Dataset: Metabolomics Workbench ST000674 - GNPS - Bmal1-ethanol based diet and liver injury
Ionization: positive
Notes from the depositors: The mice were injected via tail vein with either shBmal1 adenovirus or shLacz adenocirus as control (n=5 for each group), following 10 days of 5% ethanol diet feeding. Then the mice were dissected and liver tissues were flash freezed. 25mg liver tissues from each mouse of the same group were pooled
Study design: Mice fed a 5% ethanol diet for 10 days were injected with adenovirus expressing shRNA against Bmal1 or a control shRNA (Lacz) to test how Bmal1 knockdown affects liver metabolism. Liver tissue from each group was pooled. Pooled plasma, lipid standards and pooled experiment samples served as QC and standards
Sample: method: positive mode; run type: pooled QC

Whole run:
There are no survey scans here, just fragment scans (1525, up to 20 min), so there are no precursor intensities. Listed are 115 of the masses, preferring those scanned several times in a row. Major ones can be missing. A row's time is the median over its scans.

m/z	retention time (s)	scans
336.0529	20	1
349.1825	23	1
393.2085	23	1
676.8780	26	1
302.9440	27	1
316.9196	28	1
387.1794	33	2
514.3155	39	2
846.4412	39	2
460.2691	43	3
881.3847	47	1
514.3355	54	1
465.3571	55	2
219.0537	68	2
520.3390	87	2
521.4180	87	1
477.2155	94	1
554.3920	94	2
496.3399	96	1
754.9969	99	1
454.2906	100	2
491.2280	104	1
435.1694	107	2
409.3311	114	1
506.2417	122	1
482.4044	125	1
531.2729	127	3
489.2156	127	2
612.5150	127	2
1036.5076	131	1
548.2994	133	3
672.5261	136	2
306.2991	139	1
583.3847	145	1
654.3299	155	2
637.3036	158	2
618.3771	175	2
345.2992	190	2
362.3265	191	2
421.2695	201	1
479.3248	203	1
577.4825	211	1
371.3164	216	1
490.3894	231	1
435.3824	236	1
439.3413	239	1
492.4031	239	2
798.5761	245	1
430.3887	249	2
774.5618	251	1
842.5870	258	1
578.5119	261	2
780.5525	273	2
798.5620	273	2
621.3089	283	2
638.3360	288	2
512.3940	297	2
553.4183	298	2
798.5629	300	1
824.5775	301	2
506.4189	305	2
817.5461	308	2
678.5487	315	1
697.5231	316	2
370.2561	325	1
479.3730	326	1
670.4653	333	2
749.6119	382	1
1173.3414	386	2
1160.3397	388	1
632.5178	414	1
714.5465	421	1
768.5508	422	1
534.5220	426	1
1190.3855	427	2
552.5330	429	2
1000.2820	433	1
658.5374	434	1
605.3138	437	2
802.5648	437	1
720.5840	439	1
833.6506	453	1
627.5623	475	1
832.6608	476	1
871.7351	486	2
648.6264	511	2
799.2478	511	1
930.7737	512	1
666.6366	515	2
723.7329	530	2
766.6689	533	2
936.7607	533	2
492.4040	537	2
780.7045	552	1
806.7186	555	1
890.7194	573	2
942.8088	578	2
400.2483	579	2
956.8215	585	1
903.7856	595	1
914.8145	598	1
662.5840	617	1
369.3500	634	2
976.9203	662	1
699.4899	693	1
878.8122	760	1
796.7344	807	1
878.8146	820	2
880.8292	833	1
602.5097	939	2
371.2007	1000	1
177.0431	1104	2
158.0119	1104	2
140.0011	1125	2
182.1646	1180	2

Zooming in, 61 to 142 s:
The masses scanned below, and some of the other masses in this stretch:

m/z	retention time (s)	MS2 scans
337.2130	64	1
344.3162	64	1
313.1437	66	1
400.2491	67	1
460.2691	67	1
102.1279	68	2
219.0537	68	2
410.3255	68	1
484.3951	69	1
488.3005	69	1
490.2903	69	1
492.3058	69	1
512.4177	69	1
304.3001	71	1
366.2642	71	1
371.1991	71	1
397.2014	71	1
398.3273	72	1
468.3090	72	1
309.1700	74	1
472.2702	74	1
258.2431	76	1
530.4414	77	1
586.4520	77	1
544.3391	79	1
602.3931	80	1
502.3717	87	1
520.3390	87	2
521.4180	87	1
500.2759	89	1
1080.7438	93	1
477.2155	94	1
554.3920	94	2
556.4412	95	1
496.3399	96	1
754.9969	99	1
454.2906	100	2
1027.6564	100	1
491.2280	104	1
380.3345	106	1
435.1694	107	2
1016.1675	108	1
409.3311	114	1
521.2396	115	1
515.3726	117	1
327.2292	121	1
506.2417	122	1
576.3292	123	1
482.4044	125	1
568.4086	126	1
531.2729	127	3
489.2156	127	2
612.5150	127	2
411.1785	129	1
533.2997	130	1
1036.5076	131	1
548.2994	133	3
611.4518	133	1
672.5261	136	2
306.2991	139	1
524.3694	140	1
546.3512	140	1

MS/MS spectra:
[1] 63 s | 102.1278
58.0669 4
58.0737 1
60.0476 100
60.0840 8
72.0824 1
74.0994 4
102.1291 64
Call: Ion formula probably C6H16N+.

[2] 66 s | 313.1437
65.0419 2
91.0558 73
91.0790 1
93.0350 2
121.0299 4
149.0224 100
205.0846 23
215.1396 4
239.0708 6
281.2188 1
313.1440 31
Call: [M+H]+ of C19H20O4; probably Benzyl butyl phthalate, CCCCOC(=O)c1ccccc1C(=O)OCc1ccccc1 or a near isomer. Likely class: Benzene and substituted derivatives. This scan alone may not settle the call.
Peaks:
- m/z 313.1440 C19H21O4+ (precursor)
- m/z 239.0708 C15H11O3+ (loss of C4H10O)
- m/z 149.0224 C8H5O3+ (loss of C11H16O)

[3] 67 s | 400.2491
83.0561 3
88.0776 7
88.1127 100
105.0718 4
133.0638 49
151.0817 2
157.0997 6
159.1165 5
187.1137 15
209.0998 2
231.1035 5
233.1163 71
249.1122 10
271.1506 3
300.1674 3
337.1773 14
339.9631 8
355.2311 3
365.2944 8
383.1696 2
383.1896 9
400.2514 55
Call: By mass alone: 159.1165 C12H15+, 88.1127 C5H14N+. Ranked ion formulas (unconfirmed): C24H34NO4+ 0.13. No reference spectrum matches.

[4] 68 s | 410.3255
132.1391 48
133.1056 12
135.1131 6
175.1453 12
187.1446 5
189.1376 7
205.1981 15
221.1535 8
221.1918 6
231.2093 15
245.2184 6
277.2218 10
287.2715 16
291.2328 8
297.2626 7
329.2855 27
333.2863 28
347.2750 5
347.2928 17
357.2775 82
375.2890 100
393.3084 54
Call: Ion formula probably C24H44NO4+.
Peaks:
- m/z 375.2890 C24H39O3+ (loss of H2O + NH3)
- m/z 357.2775 C24H37O2+ (loss of 2 H2O + NH3)
- m/z 347.2928 C23H39O2+ (loss of CH5NO2)
- m/z 329.2855 C23H37O+
- m/z 291.2328 C19H31O2+ (loss of C5H13NO2)
- m/z 231.2093 C17H27+ (loss of C7H17NO4)
- m/z 221.1918 C15H25O+ (loss of C9H19NO3)
- m/z 221.1535 C14H21O2+ (loss of C10H23NO2)
- m/z 132.1391 C7H18NO+

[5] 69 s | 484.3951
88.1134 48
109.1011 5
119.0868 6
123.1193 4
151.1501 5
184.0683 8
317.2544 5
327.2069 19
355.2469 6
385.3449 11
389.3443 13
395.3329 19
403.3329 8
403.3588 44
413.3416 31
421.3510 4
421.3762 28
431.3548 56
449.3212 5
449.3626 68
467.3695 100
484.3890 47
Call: Losses from the precursor: NH3 to 467.3695. By mass alone: 109.1011 C8H13+. No formula scored well. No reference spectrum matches.

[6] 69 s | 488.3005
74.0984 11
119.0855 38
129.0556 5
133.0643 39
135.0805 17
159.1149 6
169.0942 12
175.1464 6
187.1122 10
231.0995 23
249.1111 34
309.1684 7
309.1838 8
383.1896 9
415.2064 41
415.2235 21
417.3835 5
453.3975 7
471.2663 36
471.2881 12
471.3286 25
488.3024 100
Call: By mass alone: 129.0556 C6H9O3+, 119.0855 C9H11+. No formula scored well. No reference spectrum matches.

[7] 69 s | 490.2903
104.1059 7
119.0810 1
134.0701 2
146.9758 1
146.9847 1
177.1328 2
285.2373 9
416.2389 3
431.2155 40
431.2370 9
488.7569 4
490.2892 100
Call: Probably LPC 14:0, C22H46NO7P, as [M+Na]+. Another ion of the same compound would help confirm this.
Peaks:
- m/z 490.2892 C22H46NNaO7P+ (precursor)
- m/z 431.2155 C19H37NaO7P+ (loss of C3H9N)

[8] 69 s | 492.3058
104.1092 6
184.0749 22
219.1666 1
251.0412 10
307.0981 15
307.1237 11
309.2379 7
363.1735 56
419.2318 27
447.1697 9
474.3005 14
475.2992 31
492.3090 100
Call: Ion formula probably C24H47NO7P+. This scan alone may not settle the call.

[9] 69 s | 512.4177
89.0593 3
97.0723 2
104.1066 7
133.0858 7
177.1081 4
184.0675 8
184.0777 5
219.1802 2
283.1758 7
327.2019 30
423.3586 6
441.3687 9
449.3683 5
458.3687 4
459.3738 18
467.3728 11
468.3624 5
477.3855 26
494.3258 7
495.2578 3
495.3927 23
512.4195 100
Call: Ion formula probably C26H58NO8+. This scan alone may not settle the call.

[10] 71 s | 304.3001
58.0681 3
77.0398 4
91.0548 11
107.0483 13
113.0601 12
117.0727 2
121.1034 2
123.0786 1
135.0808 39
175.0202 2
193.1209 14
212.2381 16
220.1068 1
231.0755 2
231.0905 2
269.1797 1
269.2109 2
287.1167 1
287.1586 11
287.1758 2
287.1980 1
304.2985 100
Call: Composition C21H38N+; not identified further.

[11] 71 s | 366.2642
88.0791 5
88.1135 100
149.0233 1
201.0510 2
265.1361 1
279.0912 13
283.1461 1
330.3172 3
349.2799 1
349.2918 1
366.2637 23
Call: Ion formula probably C21H36NO4+. This scan alone may not settle the call.

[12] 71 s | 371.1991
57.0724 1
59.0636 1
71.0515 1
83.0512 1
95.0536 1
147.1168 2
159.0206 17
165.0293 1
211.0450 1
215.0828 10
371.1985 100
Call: Reads as metal adduct ion.

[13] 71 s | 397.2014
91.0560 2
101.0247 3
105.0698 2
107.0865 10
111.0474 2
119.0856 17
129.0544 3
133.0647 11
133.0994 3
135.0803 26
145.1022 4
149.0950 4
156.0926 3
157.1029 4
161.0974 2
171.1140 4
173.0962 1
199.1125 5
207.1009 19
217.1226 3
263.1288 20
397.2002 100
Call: Ion formula probably C24H29O5+.
Possible structures for C24H30O6 [M+H-H2O]+ (probability):
- Dimethyldibenzylidene sorbitol, Cc1ccc(C2OC3COC(c4ccc(C)c(C)c4)OC3C(C(O)CO)O2)cc1C, p=0.10
- Cc1cc(C)cc(C2OC3COC(c4cc(C)cc(C)c4)OC3C(C(O)CO)O2)c1, p=0.03
- none of these, p=0.87
Peaks:
- m/z 397.2002 C24H29O5+ (precursor)
- m/z 263.1288 C15H19O4+ (loss of C9H10O)
- m/z 217.1226 C14H17O2+ (loss of C10H12O3)
- m/z 207.1009 C12H15O3+ (loss of C12H14O2)
- m/z 199.1125 C14H15O+ (loss of C10H14O4)
- m/z 173.0962 C12H13O+
- m/z 161.0974 C11H13O+
- m/z 145.1022 C11H13+
- m/z 135.0803 C9H11O+
- m/z 133.0647 C9H9O+
- m/z 129.0544 C6H9O3+
- m/z 119.0856 C9H11+
- m/z 107.0865 C8H11+
- m/z 105.0698 C8H9+

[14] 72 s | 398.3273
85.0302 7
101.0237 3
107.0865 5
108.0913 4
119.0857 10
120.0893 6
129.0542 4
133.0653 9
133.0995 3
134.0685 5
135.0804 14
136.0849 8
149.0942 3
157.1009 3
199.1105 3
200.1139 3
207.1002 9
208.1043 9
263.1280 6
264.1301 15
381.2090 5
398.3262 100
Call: Ion formula probably C23H44NO4+.

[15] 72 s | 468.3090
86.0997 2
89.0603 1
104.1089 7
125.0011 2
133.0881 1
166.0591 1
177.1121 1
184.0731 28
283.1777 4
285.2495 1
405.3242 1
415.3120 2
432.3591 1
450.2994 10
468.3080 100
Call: Elutes with scan 7, and together they fit one molecule, C22H46NO7P, as [M+Na]+ there and [M+H]+ here. Lipid LPC 14:0 (C22H46NO7P, [M+H]+), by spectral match. Class: lysophosphatidylcholine.
Peaks:
- m/z 468.3080 C22H47NO7P+ (precursor)
- m/z 450.2994 C22H45NO6P+ (loss of H2O)
- m/z 184.0731 C5H15NO4P+

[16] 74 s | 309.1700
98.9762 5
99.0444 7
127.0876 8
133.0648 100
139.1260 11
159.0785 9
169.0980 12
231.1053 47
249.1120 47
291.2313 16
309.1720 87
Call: Ion C17H25O5+, likely [M+H]+ of C17H24O5; structure open. This scan alone may not settle the call.
Peaks:
- m/z 309.1720 C17H25O5+ (precursor)
- m/z 249.1120 C14H17O4+ (loss of C3H8O)
- m/z 133.0648 C9H9O+ (loss of C8H16O4)
- m/z 99.0444 C5H7O2+

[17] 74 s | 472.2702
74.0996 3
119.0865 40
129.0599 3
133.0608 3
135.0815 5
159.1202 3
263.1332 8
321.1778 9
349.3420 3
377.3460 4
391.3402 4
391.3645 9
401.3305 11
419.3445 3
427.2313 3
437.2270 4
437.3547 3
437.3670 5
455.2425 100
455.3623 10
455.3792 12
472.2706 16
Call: By mass alone: 135.0815 C9H11O+, 119.0865 C9H11+. No formula scored well. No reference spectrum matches.

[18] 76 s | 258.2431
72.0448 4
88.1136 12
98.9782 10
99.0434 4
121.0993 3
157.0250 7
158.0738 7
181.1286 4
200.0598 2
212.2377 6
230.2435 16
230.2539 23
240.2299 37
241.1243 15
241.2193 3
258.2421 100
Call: Ion formula probably C15H32NO2+.

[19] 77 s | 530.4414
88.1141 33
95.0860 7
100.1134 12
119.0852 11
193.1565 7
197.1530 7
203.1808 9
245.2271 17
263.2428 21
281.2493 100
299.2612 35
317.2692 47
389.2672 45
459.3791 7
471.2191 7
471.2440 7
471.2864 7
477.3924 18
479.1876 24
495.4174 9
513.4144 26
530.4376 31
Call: Ion C30H60NO6+, likely [M+NH4]+ of C30H56O6; structure open.
Peaks:
- m/z 530.4376 C30H60NO6+ (precursor)
- m/z 513.4144 C30H57O6+ (loss of NH3)
- m/z 477.3924 C30H53O4+ (loss of 2 H2O + NH3)
- m/z 317.2692 C18H37O4+
- m/z 281.2493 C18H33O2+
- m/z 245.2271 C18H29+
- m/z 203.1808 C15H23+
- m/z 197.1530 C12H21O2+
- m/z 119.0852 C9H11+
- m/z 95.0860 C7H11+

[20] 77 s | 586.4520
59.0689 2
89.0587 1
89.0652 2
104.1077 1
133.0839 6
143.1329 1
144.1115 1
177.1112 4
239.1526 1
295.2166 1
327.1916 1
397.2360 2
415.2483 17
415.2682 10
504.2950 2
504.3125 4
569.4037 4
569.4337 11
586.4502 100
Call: Composition C29H64NO10+; not identified further. This scan alone may not settle the call.

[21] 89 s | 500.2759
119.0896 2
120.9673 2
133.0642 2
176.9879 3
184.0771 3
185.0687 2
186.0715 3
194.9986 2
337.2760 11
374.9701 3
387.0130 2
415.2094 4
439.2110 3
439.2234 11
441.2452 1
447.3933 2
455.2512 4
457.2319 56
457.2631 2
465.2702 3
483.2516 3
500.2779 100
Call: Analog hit: LPE 18:0 | [M+Na]+ | delta -4.0313 | -H4. 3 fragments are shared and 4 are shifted. Likely C23H44NO7P, observed as [M+Na]+. The link is tentative.
Peaks:
- m/z 500.2779 C23H44NNaO7P+ (precursor)
- m/z 457.2319 C21H39NaO7P+ (loss of C2H5N)
- m/z 439.2234 C21H37NaO6P+ (loss of C2H7NO)
- m/z 337.2760 C21H37O3+ (loss of C2H7NNaO4P)

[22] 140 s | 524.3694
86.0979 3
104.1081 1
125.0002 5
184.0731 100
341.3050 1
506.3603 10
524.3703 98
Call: Composition C26H55NO7P+; not identified further. Likely class: Glycerophospholipids.
Peaks:
- m/z 524.3703 C26H55NO7P+ (precursor)
- m/z 506.3603 C26H53NO6P+ (loss of H2O)
- m/z 184.0731 C5H15NO4P+
- m/z 125.0002 C2H6O4P+

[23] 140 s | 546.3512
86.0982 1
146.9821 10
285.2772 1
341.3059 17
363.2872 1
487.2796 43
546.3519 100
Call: Probably LPC 18:0, C26H54NO7P, as [M+Na]+.
Peaks:
- m/z 546.3519 C26H54NNaO7P+ (precursor)
- m/z 487.2796 C23H45NaO7P+ (loss of C3H9N)
- m/z 341.3059 C21H41O3+
- m/z 146.9821 C2H5NaO4P+

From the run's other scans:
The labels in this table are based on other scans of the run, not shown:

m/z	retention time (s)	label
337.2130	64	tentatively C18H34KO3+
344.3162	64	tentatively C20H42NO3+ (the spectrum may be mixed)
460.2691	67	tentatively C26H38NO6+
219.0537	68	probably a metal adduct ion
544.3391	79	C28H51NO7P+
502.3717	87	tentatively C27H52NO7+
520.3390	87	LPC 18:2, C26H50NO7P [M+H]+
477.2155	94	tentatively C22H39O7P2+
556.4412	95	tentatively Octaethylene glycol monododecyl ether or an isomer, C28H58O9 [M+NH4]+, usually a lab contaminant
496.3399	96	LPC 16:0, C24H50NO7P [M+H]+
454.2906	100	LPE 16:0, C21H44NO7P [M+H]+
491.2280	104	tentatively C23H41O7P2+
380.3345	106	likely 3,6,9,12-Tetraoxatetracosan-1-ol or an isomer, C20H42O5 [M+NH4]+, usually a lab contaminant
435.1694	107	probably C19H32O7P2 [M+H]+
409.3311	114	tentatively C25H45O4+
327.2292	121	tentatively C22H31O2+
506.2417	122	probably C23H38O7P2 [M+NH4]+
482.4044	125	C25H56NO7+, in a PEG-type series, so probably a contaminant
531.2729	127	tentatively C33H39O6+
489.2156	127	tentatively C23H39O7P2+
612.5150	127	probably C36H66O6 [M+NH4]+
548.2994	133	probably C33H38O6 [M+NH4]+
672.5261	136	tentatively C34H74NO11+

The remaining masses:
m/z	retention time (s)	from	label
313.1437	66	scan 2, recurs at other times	likely Benzyl butyl phthalate or an isomer, C19H20O4 [M+H]+, usually a lab contaminant (perhaps background, or a peak's tail)
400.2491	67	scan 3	not assigned
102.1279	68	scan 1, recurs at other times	tentatively C6H16N+ (perhaps background, or a peak's tail)
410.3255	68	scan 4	tentatively C24H44NO4+
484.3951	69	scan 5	not assigned
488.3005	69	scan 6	not assigned
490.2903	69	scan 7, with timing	probably [M+Na]+ of the molecule that gives 468.3090 (putatively LPC 14:0)
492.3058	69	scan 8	tentatively C24H47NO7P+
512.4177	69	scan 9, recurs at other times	tentatively C26H58NO8+ (perhaps background, or a peak's tail)
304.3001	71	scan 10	probably C21H38N+
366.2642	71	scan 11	tentatively C21H36NO4+
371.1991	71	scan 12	probably a metal adduct ion
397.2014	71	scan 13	tentatively C24H29O5+
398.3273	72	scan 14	tentatively C23H44NO4+
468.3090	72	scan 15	putatively LPC 14:0, C22H46NO7P [M+H]+
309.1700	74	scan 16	probably C17H24O5 [M+H]+
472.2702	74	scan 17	not assigned
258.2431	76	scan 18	tentatively C15H32NO2+
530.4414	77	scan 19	probably C30H56O6 [M+NH4]+
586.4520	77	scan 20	probably C29H64NO10+
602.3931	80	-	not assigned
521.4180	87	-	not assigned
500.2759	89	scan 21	probably C23H44NO7P [M+Na]+
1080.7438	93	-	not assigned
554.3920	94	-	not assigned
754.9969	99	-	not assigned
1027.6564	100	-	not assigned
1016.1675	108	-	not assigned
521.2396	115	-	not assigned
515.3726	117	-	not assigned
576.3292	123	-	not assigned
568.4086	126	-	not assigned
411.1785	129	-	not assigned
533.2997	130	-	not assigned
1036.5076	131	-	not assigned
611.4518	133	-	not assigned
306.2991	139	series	likely a PEG-type polymer or detergent, one of a series with steps of C2H4O
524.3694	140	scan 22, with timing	probably [M+H]+ of the molecule that gives 546.3512 (likely LPC 18:0)
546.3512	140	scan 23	likely LPC 18:0, C26H54NO7P [M+Na]+

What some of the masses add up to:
- At 72 s, 2 masses probably come from one molecule, putatively LPC 14:0 (C22H46NO7P): 468.3090 [M+H]+ and 490.2903 [M+Na]+.
- At 140 s, 2 masses probably come from one molecule, likely LPC 18:0 (C26H54NO7P): 546.3512 [M+Na]+ and 524.3694 [M+H]+.